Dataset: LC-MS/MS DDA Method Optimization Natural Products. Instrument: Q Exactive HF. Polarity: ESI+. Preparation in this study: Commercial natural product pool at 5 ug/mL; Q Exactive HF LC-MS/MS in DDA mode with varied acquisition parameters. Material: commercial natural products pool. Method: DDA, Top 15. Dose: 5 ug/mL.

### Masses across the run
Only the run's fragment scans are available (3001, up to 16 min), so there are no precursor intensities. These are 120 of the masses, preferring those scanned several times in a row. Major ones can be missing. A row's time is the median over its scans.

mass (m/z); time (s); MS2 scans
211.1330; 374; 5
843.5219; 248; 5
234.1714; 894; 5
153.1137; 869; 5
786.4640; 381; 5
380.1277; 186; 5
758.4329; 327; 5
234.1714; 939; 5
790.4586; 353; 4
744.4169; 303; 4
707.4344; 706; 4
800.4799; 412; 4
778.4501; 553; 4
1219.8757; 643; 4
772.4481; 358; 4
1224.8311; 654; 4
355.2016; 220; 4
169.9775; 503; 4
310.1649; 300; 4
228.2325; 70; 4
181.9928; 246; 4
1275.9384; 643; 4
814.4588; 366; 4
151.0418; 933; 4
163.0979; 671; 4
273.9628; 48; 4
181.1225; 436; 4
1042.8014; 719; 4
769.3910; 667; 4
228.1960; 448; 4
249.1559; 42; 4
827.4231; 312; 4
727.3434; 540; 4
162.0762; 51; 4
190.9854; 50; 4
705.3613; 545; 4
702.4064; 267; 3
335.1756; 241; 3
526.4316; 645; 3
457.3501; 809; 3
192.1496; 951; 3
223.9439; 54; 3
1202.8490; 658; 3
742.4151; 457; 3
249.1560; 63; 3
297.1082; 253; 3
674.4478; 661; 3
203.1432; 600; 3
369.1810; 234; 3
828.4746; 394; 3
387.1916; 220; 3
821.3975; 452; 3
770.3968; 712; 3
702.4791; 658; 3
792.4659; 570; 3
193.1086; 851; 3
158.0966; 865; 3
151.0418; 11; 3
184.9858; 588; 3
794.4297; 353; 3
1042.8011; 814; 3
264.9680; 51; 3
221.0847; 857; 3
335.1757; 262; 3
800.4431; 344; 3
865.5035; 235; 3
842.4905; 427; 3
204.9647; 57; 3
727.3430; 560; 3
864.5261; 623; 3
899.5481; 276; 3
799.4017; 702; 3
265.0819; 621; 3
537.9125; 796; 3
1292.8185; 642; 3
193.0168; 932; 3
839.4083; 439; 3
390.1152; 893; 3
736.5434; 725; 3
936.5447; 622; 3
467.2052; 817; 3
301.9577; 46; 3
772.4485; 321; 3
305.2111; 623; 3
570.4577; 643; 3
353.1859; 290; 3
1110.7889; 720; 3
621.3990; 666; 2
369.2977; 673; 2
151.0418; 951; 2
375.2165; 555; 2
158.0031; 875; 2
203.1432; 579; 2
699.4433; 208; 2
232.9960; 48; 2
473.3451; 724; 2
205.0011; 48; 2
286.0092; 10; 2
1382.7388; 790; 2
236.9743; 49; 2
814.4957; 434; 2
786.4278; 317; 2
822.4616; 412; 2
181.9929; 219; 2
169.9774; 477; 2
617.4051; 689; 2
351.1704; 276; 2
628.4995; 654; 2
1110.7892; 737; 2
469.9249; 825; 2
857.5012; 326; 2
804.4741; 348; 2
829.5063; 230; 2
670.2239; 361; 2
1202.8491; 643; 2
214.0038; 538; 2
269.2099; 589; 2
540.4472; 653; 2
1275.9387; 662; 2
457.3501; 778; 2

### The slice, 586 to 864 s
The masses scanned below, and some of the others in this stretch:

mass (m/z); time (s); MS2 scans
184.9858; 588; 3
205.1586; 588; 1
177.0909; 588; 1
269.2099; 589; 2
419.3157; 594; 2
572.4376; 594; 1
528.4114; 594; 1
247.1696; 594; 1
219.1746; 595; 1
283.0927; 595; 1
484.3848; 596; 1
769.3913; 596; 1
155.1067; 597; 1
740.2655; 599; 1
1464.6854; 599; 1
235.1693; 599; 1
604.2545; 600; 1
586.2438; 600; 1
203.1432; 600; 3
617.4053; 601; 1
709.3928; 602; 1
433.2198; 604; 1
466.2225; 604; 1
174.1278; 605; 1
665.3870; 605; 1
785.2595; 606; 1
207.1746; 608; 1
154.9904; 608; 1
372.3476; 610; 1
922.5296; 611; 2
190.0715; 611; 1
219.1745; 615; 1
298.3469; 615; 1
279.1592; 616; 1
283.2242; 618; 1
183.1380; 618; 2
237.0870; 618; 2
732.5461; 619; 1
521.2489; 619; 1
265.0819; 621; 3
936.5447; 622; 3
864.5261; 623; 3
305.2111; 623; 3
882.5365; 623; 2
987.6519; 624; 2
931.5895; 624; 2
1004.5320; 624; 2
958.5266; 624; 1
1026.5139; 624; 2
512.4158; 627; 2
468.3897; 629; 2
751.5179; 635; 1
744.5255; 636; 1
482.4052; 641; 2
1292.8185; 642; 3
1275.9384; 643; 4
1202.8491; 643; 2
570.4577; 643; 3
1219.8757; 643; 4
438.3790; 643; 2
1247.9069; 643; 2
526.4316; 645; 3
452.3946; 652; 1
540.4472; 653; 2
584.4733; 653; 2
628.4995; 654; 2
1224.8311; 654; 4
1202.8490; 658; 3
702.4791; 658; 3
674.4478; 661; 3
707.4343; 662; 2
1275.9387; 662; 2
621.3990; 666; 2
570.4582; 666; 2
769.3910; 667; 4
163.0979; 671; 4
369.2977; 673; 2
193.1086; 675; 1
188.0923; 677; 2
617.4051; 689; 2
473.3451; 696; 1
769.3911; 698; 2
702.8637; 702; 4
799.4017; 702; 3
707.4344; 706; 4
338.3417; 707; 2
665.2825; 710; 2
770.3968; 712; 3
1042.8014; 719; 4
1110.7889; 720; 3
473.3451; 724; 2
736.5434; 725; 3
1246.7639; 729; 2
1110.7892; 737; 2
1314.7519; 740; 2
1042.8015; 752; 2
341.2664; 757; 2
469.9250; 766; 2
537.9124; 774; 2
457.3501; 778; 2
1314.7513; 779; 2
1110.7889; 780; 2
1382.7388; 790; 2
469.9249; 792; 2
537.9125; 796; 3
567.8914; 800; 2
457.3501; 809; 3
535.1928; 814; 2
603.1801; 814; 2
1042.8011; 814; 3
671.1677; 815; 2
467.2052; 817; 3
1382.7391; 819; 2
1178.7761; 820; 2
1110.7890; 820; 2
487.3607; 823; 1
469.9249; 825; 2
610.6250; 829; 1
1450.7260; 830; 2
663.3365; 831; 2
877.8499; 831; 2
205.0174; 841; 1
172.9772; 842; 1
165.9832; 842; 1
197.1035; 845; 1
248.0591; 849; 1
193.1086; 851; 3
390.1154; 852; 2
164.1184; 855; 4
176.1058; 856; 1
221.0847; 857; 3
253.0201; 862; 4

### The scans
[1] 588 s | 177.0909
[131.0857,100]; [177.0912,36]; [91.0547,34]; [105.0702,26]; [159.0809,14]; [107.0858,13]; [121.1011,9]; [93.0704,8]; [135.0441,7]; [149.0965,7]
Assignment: C11H13O2+; most likely C11H12O2 as [M+H]+. No structure assigned.
Assigned peaks: 91.0547 C7H7+ (C4H6O2 lost); 93.0704 C7H9+ (C4H4O2 lost); 105.0702 C8H9+ (C3H4O2 lost); 107.0858 C8H11+ (C3H2O2 lost); 121.1011 C9H13+ (C2O2 lost); 131.0857 C10H11+ (CH2O2 lost); 135.0441 C8H7O2+ (C3H6 lost); 149.0965 C10H13O+ (CO lost); 159.0809 C11H11O+ (H2O lost); 177.0912 C11H13O2+ (precursor)

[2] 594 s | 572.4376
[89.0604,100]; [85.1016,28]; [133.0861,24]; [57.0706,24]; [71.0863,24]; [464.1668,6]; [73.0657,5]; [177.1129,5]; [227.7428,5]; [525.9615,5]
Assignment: Tentatively CCCCCCCCCCOCCOCCOCCOCCOCCOCCOCCOCCOCCO or a related isomer (C28H58O10, [M+NH4]+). Likely class: Organooxygen compounds.
Assigned peaks: 57.0706 C4H9+; 71.0863 C5H11+; 73.0657 C4H9O+; 85.1016 C6H13+; 89.0604 C4H9O2+; 133.0861 C6H13O3+; 177.1129 C8H17O4+

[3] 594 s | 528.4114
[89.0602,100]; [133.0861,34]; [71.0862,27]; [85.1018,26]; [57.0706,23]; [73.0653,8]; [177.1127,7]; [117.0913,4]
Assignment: [M+NH4]+ of C26H54O9; probably CCCCCCCCCCOCCOCCOCCOCCOCCOCCOCCOCCO or a near isomer. Likely class: Organooxygen compounds.
Assigned peaks: 57.0706 C4H9+; 71.0862 C5H11+; 73.0653 C4H9O+; 85.1018 C6H13+; 89.0602 C4H9O2+; 117.0913 C6H13O2+; 133.0861 C6H13O3+; 177.1127 C8H17O4+

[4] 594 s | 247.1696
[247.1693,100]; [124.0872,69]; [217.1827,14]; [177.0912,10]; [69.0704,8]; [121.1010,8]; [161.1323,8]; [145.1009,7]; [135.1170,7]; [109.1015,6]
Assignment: Composition C16H23O2+; not identified further.

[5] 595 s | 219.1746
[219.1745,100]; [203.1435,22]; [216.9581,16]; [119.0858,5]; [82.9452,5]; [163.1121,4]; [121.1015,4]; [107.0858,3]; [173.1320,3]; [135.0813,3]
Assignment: C15H23O+; most likely C15H22O as [M+H]+. No structure assigned.
Chance of each structure for C15H22O [M+H]+: Turmerone, CC(C)=CC(=O)CC(C)C1=CCC(C)=CC1 15%; other 85%
Assigned peaks: 107.0858 C8H11+ (C7H12O lost); 119.0858 C9H11+ (C6H12O lost); 121.1015 C9H13+ (C6H10O lost); 135.0813 C9H11O+ (C6H12 lost); 163.1121 C11H15O+ (C4H8 lost); 173.1320 C13H17+ (C2H6O lost); 203.1435 C14H19O+ (CH4 lost); 219.1745 C15H23O+ (precursor)

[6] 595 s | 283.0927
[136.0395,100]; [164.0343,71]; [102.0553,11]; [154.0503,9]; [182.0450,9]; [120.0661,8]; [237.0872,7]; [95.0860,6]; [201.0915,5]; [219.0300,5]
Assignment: Tentatively N-(3-formamido-2-hydroxybenzoyl)-l-threonine, CC(O)C(NC(=O)c1cccc(NC=O)c1O)C(=O)O or a related isomer (C12H14N2O6, [M+H]+). Likely class: Benzene and substituted derivatives.
Chance of each structure for C12H14N2O6 [M+H]+: N-(3-formamido-2-hydroxybenzoyl)-l-threonine, CC(O)C(NC(=O)c1cccc(NC=O)c1O)C(=O)O 29%; COC(=O)C(CO)NC(=O)c1cccc(NC=O)c1O 5%; CC(OC(=O)c1cccc(NC=O)c1O)C(N)C(=O)O (in silico) 4%; other 62%
Assigned peaks: 95.0860 C7H11+ (C5H4N2O6 lost); 102.0553 C4H8NO2+ (C8H7NO4 lost); 120.0661 C4H10NO3+ (C8H5NO3 lost); 136.0395 C7H6NO2+ (C5H9NO4 lost); 154.0503 C7H8NO3+ (C5H7NO3 lost); 164.0343 C8H6NO3+ (C4H9NO3 lost); 182.0450 C8H8NO4+ (C4H7NO2 lost); 219.0300 C11H7O5+; 237.0872 C11H13N2O4+ (CH2O2 lost)

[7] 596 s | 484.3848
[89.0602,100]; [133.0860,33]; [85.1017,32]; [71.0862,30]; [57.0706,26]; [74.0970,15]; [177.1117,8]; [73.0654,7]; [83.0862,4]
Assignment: Tentatively CCCCCCCCCCOCCOCCOCCOCCOCCOCCOCCO or a related isomer (C24H50O8, [M+NH4]+). Likely class: Organooxygen compounds.
Assigned peaks: 57.0706 C4H9+; 71.0862 C5H11+; 73.0654 C4H9O+; 83.0862 C6H11+; 85.1017 C6H13+; 89.0602 C4H9O2+; 133.0860 C6H13O3+; 177.1117 C8H17O4+

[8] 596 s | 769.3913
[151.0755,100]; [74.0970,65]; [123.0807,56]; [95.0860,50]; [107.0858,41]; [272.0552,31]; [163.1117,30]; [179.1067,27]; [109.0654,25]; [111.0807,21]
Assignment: C41H57N2O12+; most likely C41H56N2O12 as [M+H]+. No structure assigned.
Chance of each structure for C41H56N2O12 [M+H]+: CCN(CC)C(=O)COc1cc2c(O)c3c(O)c(C)c4c(c13)C(=O)C(C)(OC=CC(OC)C(C)C(O)C(C)C(O)C(C)C(O)C(C)C=CC=C(C)C(=O)N2)O4 29%; CCCNCc1c2c(O)c3c(O)c(C)c4c(c3c1O)C(=O)C(C)(OC=CC(OC)C(C)C(OC(C)=O)C(C)C(O)C(C)C(O)C(C)C=CC=C(C)C(=O)N2)O4 7%; other 64%
Assigned peaks: 74.0970 C4H12N+; 95.0860 C7H11+; 107.0858 C8H11+; 109.0654 C7H9O+; 111.0807 C7H11O+; 123.0807 C8H11O+; 151.0755 C9H11O2+; 163.1117 C11H15O+; 179.1067 C11H15O2+; 272.0552 C14H10NO5+

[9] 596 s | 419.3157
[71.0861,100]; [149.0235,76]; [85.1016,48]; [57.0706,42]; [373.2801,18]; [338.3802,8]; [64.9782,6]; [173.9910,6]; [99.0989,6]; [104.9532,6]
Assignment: C26H43O4+; most likely C26H42O4 as [M+H]+. No structure assigned. Likely class: Benzene and substituted derivatives.
Assigned peaks: 57.0706 C4H9+; 71.0861 C5H11+; 85.1016 C6H13+; 149.0235 C8H5O3+

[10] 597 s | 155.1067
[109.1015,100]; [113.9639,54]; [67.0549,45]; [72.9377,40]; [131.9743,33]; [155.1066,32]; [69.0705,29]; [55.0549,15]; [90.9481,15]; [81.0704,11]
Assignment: C9H15O2+; most likely C9H14O2 as [M+H]+. No structure assigned.
Assigned peaks: 55.0549 C4H7+ (C5H8O2 lost); 67.0549 C5H7+ (C4H8O2 lost); 69.0705 C5H9+ (C4H6O2 lost); 81.0704 C6H9+ (C3H6O2 lost); 109.1015 C8H13+ (CH2O2 lost); 155.1066 C9H15O2+ (precursor)

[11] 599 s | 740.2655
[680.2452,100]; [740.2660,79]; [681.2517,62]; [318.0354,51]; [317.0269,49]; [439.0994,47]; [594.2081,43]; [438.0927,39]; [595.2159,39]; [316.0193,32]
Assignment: Mass differences fit C2H4O2 to 680.2452, C6H10O4 to 594.2081. Candidate ion formulas, none certain: C27H52NO18P2+ 0.20.

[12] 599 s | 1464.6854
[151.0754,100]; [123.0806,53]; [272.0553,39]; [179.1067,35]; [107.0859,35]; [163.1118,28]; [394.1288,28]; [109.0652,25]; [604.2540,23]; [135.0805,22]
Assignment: By mass alone: 163.1118 C11H15O+, 135.0805 C9H11O+, 123.0806 C8H11O+, 109.0652 C7H9O+, 107.0859 C8H11+.

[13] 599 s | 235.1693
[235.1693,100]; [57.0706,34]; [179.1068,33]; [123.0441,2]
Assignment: Tentatively 3,5-Ditert-butyl-4-hydroxybenzaldehyde, CC(C)(C)c1cc(C=O)cc(C(C)(C)C)c1O (C15H22O2, [M+H]+).
Chance of each structure for C15H22O2 [M+H]+: 3,5-Ditert-butyl-4-hydroxybenzaldehyde, CC(C)(C)c1cc(C=O)cc(C(C)(C)C)c1O 59%; 3,5-Di-tert-butylsalicylaldehyde, CC(C)(C)c1cc(C=O)c(O)c(C(C)(C)C)c1 6%; other 35%
Assigned peaks: 57.0706 C4H9+ (C11H14O2 lost); 123.0441 C7H7O2+ (C8H16 lost); 179.1068 C11H15O2+ (C4H8 lost); 235.1693 C15H23O2+ (precursor)

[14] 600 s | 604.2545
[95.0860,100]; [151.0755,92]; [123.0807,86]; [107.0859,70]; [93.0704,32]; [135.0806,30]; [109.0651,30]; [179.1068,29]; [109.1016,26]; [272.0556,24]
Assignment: Best ion formula, uncertain: C34H38NO9+.
Chance of each structure for C34H41NO11 [M+H-2H2O]+: Demethyl-desacetyl-rifamycin S, CC1=CC=CC(C)C(O)C(C)C(O)C(C)C(O)C(C)C(O)C=COC2(C)Oc3c(C)c(O)c4c(c3C2=O)C(=O)C=C(NC1=O)C4=O 10%; other 90%
Assigned peaks: 93.0704 C7H9+; 95.0860 C7H11+; 107.0859 C8H11+; 109.0651 C7H9O+; 109.1016 C8H13+; 123.0807 C8H11O+; 135.0806 C9H11O+; 151.0755 C9H11O2+; 179.1068 C11H15O2+; 272.0556 C14H10NO5+

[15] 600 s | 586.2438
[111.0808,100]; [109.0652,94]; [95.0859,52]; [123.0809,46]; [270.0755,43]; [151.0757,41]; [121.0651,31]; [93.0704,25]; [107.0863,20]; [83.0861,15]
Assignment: By mass alone: 151.0757 C9H11O2+, 123.0809 C8H11O+, 121.0651 C8H9O+, 111.0808 C7H11O+, 109.0652 C7H9O+, 95.0859 C7H11+, 93.0704 C7H9+.

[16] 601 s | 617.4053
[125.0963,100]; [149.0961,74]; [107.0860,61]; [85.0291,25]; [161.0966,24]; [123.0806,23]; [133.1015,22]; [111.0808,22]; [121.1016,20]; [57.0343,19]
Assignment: Best ion formula, uncertain: C36H57O8+.
Assigned peaks: 57.0343 C3H5O+; 85.0291 C4H5O2+; 107.0860 C8H11+; 111.0808 C7H11O+; 121.1016 C9H13+; 123.0806 C8H11O+; 125.0963 C8H13O+; 133.1015 C10H13+; 149.0961 C10H13O+; 161.0966 C11H13O+

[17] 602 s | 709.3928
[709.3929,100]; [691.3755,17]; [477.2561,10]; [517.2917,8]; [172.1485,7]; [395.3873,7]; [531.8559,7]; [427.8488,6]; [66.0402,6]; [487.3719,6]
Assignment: Composition C39H58NaO10+; not identified further. This scan alone may not settle the call.

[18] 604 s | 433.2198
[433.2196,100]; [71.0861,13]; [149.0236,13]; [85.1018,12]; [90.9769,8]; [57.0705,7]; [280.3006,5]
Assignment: Best ion formula, uncertain: C22H34NaO7+. This scan alone may not settle the call.
Assigned peaks: 57.0705 C4H9+; 71.0861 C5H11+; 85.1018 C6H13+; 149.0236 C8H5O3+; 433.2196 C22H34NaO7+ (precursor)

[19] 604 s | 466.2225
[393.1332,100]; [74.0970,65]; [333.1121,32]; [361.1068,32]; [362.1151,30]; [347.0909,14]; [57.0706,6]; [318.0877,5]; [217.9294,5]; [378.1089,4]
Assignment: C27H32NO6+; most likely C27H31NO6 as [M+H]+. No structure assigned.
Assigned peaks: 57.0706 C4H9+; 74.0970 C4H12N+; 333.1121 C21H17O4+ (C6H15NO2 lost); 362.1151 C22H18O5+•; 393.1332 C23H21O6+ (C4H11N lost)

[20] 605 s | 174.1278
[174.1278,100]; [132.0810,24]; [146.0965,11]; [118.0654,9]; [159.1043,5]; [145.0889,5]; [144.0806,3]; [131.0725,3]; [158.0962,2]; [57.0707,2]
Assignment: [M+H]+ of C12H15N; probably 2,2,4-Trimethyl-1,2-dihydroquinoline, CC1=CC(C)(C)Nc2ccccc21 or a near isomer.
Chance of each structure for C12H15N [M+H]+: 2,2,4-Trimethyl-1,2-dihydroquinoline, CC1=CC(C)(C)Nc2ccccc21 47%; other 53%
Assigned peaks: 57.0707 C4H9+ (C8H7N lost); 118.0654 C8H8N+ (C4H8 lost); 131.0725 C9H9N+•; 132.0810 C9H10N+ (C3H6 lost); 144.0806 C10H10N+ (C2H6 lost); 145.0889 C10H11N+•; 146.0965 C10H12N+ (C2H4 lost); 158.0962 C11H12N+ (CH4 lost); 159.1043 C11H13N+•; 174.1278 C12H16N+ (precursor)

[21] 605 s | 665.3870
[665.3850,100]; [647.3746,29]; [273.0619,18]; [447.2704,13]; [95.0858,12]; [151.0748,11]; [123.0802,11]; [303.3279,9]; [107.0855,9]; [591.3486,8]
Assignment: Composition C34H58NaO11+; not identified further. Likely class: Fatty Acyls.
Assigned peaks: 95.0858 C7H11+; 107.0855 C8H11+; 123.0802 C8H11O+; 151.0748 C9H11O2+; 273.0619 C11H13O8+; 665.3850 C34H58NaO11+ (precursor)

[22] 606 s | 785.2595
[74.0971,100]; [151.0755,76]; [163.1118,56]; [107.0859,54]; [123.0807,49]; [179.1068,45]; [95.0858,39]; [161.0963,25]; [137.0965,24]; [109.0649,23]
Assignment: Best ion formula, uncertain: C46H41O12+. This ion alone may not settle the call.
Assigned peaks: 95.0858 C7H11+; 107.0859 C8H11+; 109.0649 C7H9O+; 123.0807 C8H11O+; 137.0965 C9H13O+; 151.0755 C9H11O2+; 161.0963 C11H13O+; 163.1118 C11H15O+; 179.1068 C11H15O2+

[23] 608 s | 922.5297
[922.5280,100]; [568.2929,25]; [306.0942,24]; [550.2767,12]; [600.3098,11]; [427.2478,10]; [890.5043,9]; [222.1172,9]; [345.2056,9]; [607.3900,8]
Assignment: Best ion formula, uncertain: C50H77NNaO13+.
Chance of each structure for C50H77NO13 [M+Na]+: COC1CC2CCC(C)C(O)(O2)C(=O)C(=O)N2CCCC2C(=O)OC(C(C)CC2CCC(O)C(OC)C2)CC(=O)C(C)C=C(C)C(O)C(OC)C(=O)C(C)CC(C)C=CC=CC=C1C 17%; COC1CC(CC(C)C2CC(=O)C(C)C=C(C)C(O)C(OC)C(=O)C(C)CC(C)C=CC=CC=C(C)C(O)CC3CCC(C)C(O)(O3)C(=O)C(=O)N3CCCCC3C(=O)O2)CCC1O 17%; COC1CC2CCC(C)C(O)(O2)C(=O)C(=O)N2CCCCC2C(=O)OC(C(C)CC2CCC(O)C(OC)C2)CC(=O)C(C)C=C(C)C(O)C(O)C(=O)C(C)CC(C)C=CC=CC=C1C 7%; other 59%
Assigned peaks: 306.0942 C12H18O9+•; 345.2056 C21H29O4+; 427.2478 C26H35O5+; 568.2929 C32H42NO8+; 890.5043 C49H73NNaO12+ (CH4O lost); 922.5280 C50H77NNaO13+ (precursor)

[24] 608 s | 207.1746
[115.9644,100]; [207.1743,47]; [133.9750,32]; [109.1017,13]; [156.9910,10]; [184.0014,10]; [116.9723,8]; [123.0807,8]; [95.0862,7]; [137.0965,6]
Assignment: C14H23O+; most likely C14H22O as [M+H]+. No structure assigned. Much of the strong signal is not assigned to this ion.

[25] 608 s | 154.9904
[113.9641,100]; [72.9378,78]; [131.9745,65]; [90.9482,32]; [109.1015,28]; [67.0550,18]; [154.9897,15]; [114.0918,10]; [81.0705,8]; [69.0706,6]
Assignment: Likely inorganic or metal-containing ion.

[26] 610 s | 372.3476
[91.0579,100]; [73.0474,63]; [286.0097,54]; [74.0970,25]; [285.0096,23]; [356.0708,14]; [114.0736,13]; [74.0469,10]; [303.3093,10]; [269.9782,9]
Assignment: Best ion formula, uncertain: C22H46NO3+. Much of the strong signal is not assigned to this ion.

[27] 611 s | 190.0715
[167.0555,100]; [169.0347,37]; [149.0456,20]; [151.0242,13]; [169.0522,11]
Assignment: Likely siloxane background ion.

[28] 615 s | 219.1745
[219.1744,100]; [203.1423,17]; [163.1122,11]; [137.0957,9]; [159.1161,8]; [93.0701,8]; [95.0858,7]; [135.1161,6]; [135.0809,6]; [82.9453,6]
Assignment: C15H23O+; most likely C15H22O as [M+H]+. No structure assigned. Likely class: Prenol lipids.
Chance of each structure for C15H22O [M+H]+: Nootkatone, C=C(C)C1CCC2=CC(=O)CC(C)C2(C)C1 44%; alpha-Cyperone, C=C(C)C1CCC2(C)CCC(=O)C(C)=C2C1 4%; C=C1CC(=O)C2C3CCC(C)C12CC3(C)C 4%; albaflavenone, CC1=C2C(=O)CC(C)C23CCC(C3)C1(C)C 3%; other 45%
Assigned peaks: 93.0701 C7H9+ (C8H14O lost); 95.0858 C7H11+ (C8H12O lost); 135.0809 C9H11O+ (C6H12 lost); 135.1161 C10H15+ (C5H8O lost); 137.0957 C9H13O+ (C6H10 lost); 163.1122 C11H15O+ (C4H8 lost); 219.1744 C15H23O+ (precursor)

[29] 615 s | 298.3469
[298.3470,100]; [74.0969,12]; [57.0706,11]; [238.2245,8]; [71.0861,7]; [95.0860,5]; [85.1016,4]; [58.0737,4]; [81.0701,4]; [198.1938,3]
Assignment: Composition C20H44N+; not identified further.

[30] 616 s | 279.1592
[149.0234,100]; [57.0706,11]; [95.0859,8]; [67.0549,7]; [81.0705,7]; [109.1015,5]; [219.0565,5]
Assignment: Tentatively Dibutyl phthalate, CCCCOC(=O)c1ccccc1C(=O)OCCCC or a related isomer (C16H22O4, [M+H]+). Likely class: Benzene and substituted derivatives.
Assigned peaks: 57.0706 C4H9+; 67.0549 C5H7+; 81.0705 C6H9+ (C10H14O4 lost); 95.0859 C7H11+ (C9H12O4 lost); 109.1015 C8H13+ (C8H10O4 lost); 149.0234 C8H5O3+ (C8H18O lost)

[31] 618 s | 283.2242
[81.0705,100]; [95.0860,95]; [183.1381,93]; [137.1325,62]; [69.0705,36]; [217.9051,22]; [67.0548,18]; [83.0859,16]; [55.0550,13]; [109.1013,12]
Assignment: By mass alone: 83.0859 C6H11+, 81.0705 C6H9+, 69.0705 C5H9+, 67.0548 C5H7+.

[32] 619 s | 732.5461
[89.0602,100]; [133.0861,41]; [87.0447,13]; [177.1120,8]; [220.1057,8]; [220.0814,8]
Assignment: Tentatively CCCCCCCCCCCCOCCOCCOCCOCCOCCOCCOCCOCCOCCOCCOCCOCCO or a related isomer (C36H74O13, [M+NH4]+).
Assigned peaks: 87.0447 C4H7O2+; 89.0602 C4H9O2+; 133.0861 C6H13O3+; 177.1120 C8H17O4+; 220.0814 C8H14NO6+

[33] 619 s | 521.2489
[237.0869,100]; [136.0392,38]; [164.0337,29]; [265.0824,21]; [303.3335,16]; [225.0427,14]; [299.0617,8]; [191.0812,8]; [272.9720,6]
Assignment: Tentatively Antimycin A3, CCCCC1C(=O)OC(C)C(NC(=O)c2cccc(NC=O)c2O)C(=O)OC(C)C1OC(=O)CC(C)C (C26H36N2O9, [M+H]+). Likely class: Benzene and substituted derivatives.
Chance of each structure for C26H36N2O9 [M+H]+: Antimycin A3, CCCCC1C(=O)OC(C)C(NC(=O)c2cccc(NC=O)c2O)C(=O)OC(C)C1OC(=O)CC(C)C 68%; Antimycin A3a 2'R-epimer, CCCCC1C(=O)OC(C)C(NC(=O)c2cccc(NC=O)c2O)C(=O)OC(C)C1OC(=O)C(C)CC 7%; other 25%
Assigned peaks: 136.0392 C7H6NO2+; 164.0337 C8H6NO3+; 191.0812 C10H11N2O2+; 225.0427 C13H7NO3+•; 237.0869 C11H13N2O4+; 265.0824 C12H13N2O5+

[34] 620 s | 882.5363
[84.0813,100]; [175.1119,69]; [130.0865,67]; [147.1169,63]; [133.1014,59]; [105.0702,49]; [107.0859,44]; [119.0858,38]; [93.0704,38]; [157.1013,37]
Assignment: Best ion formula, uncertain: C50H76NO12+.
Chance of each structure: COC1CC(CC(C)C2CC(=O)C(C)=CC(C)C(O)C(OC)C(=O)C(C)CC(C)C=CC=CC=C(C)C(O)CC3CCC(C)C(O)(O3)C(=O)C(=O)N3CCCCC3C(=O)O2)CCC1O as [M+H-H2O]+ 18%; COC1CC(CC(C)C2CC(=O)C(C)C=C(C)C(O)C(OC)C(=O)C(C)CC(C)C=CC=CC=C(C)C=CC3CCC(C)C(O)(O3)C(=O)C(=O)N3CCCCC3C(=O)O2)CCC1O as [M+H]+ 5%; 41-O-demethylrapamycin, COC1CC2CCC(C)C(O)(O2)C(=O)C(=O)N2CCCCC2C(=O)OC(C(C)CC2CCC(O)C(O)C2)CC(=O)C(C)C=C(C)C(O)C(OC)C(=O)C(C)CC(C)C=CC=CC=C1C as [M+H-H2O]+ 3%; other 74%
Assigned peaks: 84.0813 C5H10N+; 93.0704 C7H9+; 105.0702 C8H9+; 107.0859 C8H11+; 119.0858 C9H11+; 130.0865 C6H12NO2+; 133.1014 C10H13+; 147.1169 C11H15+; 157.1013 C12H13+; 175.1119 C12H15O+

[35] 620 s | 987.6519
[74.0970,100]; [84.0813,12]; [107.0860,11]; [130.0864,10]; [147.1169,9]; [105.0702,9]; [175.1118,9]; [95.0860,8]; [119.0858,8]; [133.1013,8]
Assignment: Tentatively CCOC1CCC(CC(C)C2CC(=O)C(C)C=C(C)C(OCC)C(OC)C(=O)C(C)CC(C)C=CC=CC=C(C)C(OC)CC3CCC(C)C(O)(O3)C(=O)C(=O)N3CCCCC3C(=O)O2)CC1OC or a related isomer (C55H87NO13, [M+NH4]+).
Chance of each structure for C55H87NO13 [M+NH4]+: CCCCOC1CCC(CC(C)C2CC(=O)C(C)C=C(C)C(O)C(OC)C(=O)C(C)CC(C)C=CC=CC=C(C)C(OC)CC3CCC(C)C(O)(O3)C(=O)C(=O)N3CCCCC3C(=O)O2)CC1OC 6%; CCOC1CCC(CC(C)C2CC(=O)C(C)C=C(C)C(OCC)C(OC)C(=O)C(C)CC(C)C=CC=CC=C(C)C(OC)CC3CCC(C)C(O)(O3)C(=O)C(=O)N3CCCCC3C(=O)O2)CC1OC 6%; C=C1C(C)CC(C)C=CC=CC=C(C)C(OC)CC2CCC(C)C(O)(O2)C(=O)C(=O)N2CCCCC2C(=O)OC(C(C)CC2CCC(OCCOC)C(OC)C2)CC(=O)C(C)C=C(C)C(O)C1OC 5%; CCCOC1CCC(CC(C)C2CC(=O)C(C)C=C(C)C(OC)C(OC)C(=O)C(C)CC(C)C=CC=CC=C(C)C(OC)CC3CCC(C)C(O)(O3)C(=O)C(=O)N3CCCCC3C(=O)O2)CC1OC 4%; other 79%
Assigned peaks: 74.0970 C4H12N+; 84.0813 C5H10N+; 95.0860 C7H11+; 105.0702 C8H9+; 107.0860 C8H11+; 119.0858 C9H11+; 130.0864 C6H12NO2+; 133.1013 C10H13+; 147.1169 C11H15+; 175.1118 C12H15O+

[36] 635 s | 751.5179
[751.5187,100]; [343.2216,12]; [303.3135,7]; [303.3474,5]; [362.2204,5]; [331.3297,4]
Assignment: Best ion formula, uncertain: C37H76NaO13+. This ion alone may not settle the call.

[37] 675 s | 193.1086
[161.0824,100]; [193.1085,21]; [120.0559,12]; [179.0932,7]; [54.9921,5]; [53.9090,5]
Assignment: C9H13N4O+; most likely C9H12N4O as [M+H]+. No structure assigned.
Assigned peaks: 120.0559 C6H6N3+ (C3H7NO lost); 161.0824 C8H9N4+ (CH4O lost); 179.0932 C8H11N4O+ (CH2 lost); 193.1085 C9H13N4O+ (precursor)

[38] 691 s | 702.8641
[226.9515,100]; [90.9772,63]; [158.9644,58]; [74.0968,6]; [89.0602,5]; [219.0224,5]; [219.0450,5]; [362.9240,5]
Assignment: By mass alone: 89.0602 C4H9O2+, 74.0968 C4H12N+.

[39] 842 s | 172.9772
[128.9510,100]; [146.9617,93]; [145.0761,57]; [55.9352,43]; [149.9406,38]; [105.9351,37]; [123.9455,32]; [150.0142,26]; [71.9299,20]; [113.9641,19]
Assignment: Likely inorganic or metal-containing ion.

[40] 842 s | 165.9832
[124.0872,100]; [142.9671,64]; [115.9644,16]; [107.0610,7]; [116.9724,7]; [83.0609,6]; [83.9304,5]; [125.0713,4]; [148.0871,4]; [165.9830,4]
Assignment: Likely inorganic or metal-containing ion. This scan alone may not settle the call.

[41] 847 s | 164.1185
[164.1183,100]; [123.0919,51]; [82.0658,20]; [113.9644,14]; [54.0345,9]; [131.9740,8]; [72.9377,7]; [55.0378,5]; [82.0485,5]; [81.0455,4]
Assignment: Composition C9H14N3+; not identified further. This scan alone may not settle the call.
Assigned peaks: 54.0345 C3H4N+ (C6H10N2 lost); 81.0455 C4H5N2+ (C5H9N lost); 82.0658 C5H8N+ (C4H6N2 lost); 123.0919 C7H11N2+ (C2H3N lost); 164.1183 C9H14N3+ (precursor)

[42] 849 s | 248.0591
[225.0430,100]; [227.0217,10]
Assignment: Likely siloxane background ion. This scan alone may not settle the call.

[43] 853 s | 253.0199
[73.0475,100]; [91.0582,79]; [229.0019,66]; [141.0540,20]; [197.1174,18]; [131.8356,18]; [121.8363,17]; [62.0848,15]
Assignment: Probably not a sample metabolite as such: iron adduct ion, FeC7H17O4S+. This scan alone may not settle the call.

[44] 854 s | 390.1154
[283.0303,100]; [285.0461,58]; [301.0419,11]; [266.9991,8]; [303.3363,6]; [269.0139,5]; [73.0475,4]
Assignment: Candidate ion formulas, none certain: C23H20NO3S+ 0.27.

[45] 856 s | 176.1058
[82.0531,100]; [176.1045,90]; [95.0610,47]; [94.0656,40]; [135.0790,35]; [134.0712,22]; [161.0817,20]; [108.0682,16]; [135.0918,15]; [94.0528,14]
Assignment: By mass alone: 135.0918 C8H11N2+, 134.0712 C7H8N3+, 94.0656 C6H8N+.

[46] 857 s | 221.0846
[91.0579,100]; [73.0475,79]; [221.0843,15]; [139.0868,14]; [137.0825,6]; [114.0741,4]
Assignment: Likely metal adduct ion.

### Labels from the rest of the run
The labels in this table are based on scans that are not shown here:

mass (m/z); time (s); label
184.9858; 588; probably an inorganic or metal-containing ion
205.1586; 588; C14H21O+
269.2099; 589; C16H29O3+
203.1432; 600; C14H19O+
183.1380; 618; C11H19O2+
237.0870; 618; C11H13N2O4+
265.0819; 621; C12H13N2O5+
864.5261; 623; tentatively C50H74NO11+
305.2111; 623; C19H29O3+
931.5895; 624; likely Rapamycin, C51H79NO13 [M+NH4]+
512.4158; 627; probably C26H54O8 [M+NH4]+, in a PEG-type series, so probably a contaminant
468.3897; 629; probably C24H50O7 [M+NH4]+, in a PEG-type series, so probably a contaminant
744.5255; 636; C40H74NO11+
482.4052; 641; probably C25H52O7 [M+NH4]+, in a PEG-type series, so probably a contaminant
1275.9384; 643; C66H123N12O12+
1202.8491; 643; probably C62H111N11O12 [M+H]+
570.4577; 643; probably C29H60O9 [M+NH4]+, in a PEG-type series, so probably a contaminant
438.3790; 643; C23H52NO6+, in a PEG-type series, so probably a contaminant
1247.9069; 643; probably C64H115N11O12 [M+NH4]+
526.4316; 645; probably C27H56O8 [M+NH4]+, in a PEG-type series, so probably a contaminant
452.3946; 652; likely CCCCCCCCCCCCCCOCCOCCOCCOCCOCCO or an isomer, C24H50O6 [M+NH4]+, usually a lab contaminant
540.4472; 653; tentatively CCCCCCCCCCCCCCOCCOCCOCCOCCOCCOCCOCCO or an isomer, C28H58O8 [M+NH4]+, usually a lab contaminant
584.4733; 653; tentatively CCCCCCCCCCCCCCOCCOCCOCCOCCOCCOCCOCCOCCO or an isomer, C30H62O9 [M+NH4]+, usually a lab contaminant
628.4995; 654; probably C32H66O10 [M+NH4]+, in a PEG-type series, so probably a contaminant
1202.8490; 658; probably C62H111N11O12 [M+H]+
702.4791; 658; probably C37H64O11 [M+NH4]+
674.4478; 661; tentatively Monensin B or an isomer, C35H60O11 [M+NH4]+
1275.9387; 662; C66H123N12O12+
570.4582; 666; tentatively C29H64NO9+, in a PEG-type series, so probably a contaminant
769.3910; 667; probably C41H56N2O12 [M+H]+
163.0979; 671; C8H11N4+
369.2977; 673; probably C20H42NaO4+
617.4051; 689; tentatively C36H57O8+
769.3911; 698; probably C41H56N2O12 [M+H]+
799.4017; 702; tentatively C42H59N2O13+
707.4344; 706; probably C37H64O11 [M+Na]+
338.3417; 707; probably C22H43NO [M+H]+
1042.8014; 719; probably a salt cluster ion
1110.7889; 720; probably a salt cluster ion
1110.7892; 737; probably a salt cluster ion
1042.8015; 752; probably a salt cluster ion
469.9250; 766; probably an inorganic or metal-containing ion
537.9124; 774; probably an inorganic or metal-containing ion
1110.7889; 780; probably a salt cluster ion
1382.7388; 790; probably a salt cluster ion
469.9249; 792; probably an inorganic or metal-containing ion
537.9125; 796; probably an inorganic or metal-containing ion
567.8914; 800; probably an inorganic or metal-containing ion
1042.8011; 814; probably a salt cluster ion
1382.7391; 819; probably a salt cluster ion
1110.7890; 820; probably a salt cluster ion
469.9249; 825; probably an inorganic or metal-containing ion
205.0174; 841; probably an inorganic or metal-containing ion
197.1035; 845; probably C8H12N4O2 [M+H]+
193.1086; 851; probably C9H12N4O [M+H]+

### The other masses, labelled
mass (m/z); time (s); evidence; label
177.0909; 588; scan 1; probably C11H12O2 [M+H]+
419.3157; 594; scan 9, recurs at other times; probably C26H42O4 [M+H]+ (perhaps background, or a peak's tail)
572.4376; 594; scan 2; tentatively CCCCCCCCCCOCCOCCOCCOCCOCCOCCOCCOCCOCCO or an isomer, C28H58O10 [M+NH4]+, usually a lab contaminant
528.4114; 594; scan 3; likely CCCCCCCCCCOCCOCCOCCOCCOCCOCCOCCOCCO or an isomer, C26H54O9 [M+NH4]+, usually a lab contaminant
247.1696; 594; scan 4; probably C16H23O2+
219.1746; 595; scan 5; probably C15H22O [M+H]+
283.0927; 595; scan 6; tentatively N-(3-formamido-2-hydroxybenzoyl)-l-threonine or an isomer, C12H14N2O6 [M+H]+
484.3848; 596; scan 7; tentatively CCCCCCCCCCOCCOCCOCCOCCOCCOCCOCCO or an isomer, C24H50O8 [M+NH4]+, usually a lab contaminant
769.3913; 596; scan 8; probably C41H56N2O12 [M+H]+
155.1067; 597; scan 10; probably C9H14O2 [M+H]+
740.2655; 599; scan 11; unassigned
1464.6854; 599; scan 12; unassigned
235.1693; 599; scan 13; tentatively 3,5-Ditert-butyl-4-hydroxybenzaldehyde, C15H22O2 [M+H]+, usually a lab contaminant
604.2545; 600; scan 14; tentatively C34H38NO9+
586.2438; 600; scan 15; unassigned
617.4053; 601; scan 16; tentatively C36H57O8+
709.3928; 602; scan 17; probably C39H58NaO10+
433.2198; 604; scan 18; tentatively C22H34NaO7+
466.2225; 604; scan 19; probably C27H31NO6 [M+H]+
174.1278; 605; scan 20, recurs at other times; likely 2,2,4-Trimethyl-1,2-dihydroquinoline or an isomer, C12H15N [M+H]+, usually a lab contaminant (perhaps background, or a peak's tail)
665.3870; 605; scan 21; C34H58NaO11+
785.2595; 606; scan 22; tentatively C46H41O12+
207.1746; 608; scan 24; probably C14H22O [M+H]+ (the spectrum may be mixed)
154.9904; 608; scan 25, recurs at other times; probably an inorganic or metal-containing ion (perhaps background, or a peak's tail)
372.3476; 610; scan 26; tentatively C22H46NO3+ (the spectrum may be mixed)
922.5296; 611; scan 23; tentatively C50H77NNaO13+
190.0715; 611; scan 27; probably a siloxane background ion
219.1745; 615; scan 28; probably C15H22O [M+H]+
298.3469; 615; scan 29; probably C20H44N+
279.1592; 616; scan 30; tentatively Dibutyl phthalate or an isomer, C16H22O4 [M+H]+, usually a lab contaminant
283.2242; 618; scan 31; unassigned
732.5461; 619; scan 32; tentatively CCCCCCCCCCCCOCCOCCOCCOCCOCCOCCOCCOCCOCCOCCOCCOCCO or an isomer, C36H74O13 [M+NH4]+, usually a lab contaminant
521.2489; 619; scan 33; tentatively Antimycin A3, C26H36N2O9 [M+H]+
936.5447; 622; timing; probably [M+Na]+ of the molecule that gives 931.5895 (likely Rapamycin)
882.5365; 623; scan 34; tentatively C50H76NO12+
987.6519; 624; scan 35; tentatively CCOC1CCC(CC(C)C2CC(=O)C(C)C=C(C)C(OCC)C(OC)C(=O)C(C)CC(C)C=CC=CC=C(C)C(OC)CC3CCC(C)C(O)(O3)C(=O)C(=O)N3CCCCC3C(=O)O2)CC1OC or an isomer, C55H87NO13 [M+NH4]+
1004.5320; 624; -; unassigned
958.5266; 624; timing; probably [M+2Na-H]+ of the molecule that gives 931.5895 (likely Rapamycin)
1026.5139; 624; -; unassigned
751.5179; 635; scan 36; tentatively C37H76NaO13+
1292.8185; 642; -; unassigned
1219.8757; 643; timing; probably [M+NH4]+ of the molecule that gives 1202.8491 (C62H111N11O12)
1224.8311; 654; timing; probably [M+Na]+ of the molecule that gives 1202.8490 (C62H111N11O12)
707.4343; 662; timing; probably [M+Na]+ of the molecule that gives 702.4791 (C37H64O11)
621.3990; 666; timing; probably [M+H-2H2O]+ of the molecule that gives 674.4478 (tentatively Monensin B or an isomer)
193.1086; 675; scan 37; probably C9H12N4O [M+H]+
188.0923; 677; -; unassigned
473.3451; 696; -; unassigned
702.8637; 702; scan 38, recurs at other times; unassigned (perhaps background, or a peak's tail)
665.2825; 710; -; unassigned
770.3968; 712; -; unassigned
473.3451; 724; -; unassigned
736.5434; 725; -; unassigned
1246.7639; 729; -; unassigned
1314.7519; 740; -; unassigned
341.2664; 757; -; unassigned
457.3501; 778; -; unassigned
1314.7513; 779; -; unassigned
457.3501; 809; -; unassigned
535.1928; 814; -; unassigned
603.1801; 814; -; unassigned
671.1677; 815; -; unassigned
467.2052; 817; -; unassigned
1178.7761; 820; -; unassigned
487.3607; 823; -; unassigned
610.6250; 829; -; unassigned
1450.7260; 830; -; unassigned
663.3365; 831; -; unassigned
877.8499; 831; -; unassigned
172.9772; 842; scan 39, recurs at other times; probably an inorganic or metal-containing ion (perhaps background, or a peak's tail)
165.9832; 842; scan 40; probably an inorganic or metal-containing ion
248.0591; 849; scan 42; probably a siloxane background ion
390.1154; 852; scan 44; unassigned
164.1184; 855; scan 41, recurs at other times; probably C9H14N3+ (perhaps background, or a peak's tail)
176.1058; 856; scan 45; unassigned
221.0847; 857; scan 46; probably a metal adduct ion
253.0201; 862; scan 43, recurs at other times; probably an iron adduct ion (perhaps background, or a peak's tail)

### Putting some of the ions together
- At 624 s, 3 masses probably come from one molecule, likely Rapamycin (C51H79NO13): 931.5895 [M+NH4]+, 936.5447 [M+Na]+ and 958.5266 [M+2Na-H]+.
- At 643 s, 2 masses probably come from one molecule, C62H111N11O12: 1202.8491 [M+H]+ and 1219.8757 [M+NH4]+.
- At 658 s, 2 masses probably come from one molecule, C62H111N11O12: 1202.8490 [M+H]+ and 1224.8311 [M+Na]+.
- At 658 s, 2 masses probably come from one molecule, C37H64O11: 702.4791 [M+NH4]+ and 707.4343 [M+Na]+.
- At 661 s, 2 masses probably come from one molecule, tentatively Monensin B or an isomer (C35H60O11): 674.4478 [M+NH4]+ and 621.3990 [M+H-2H2O]+.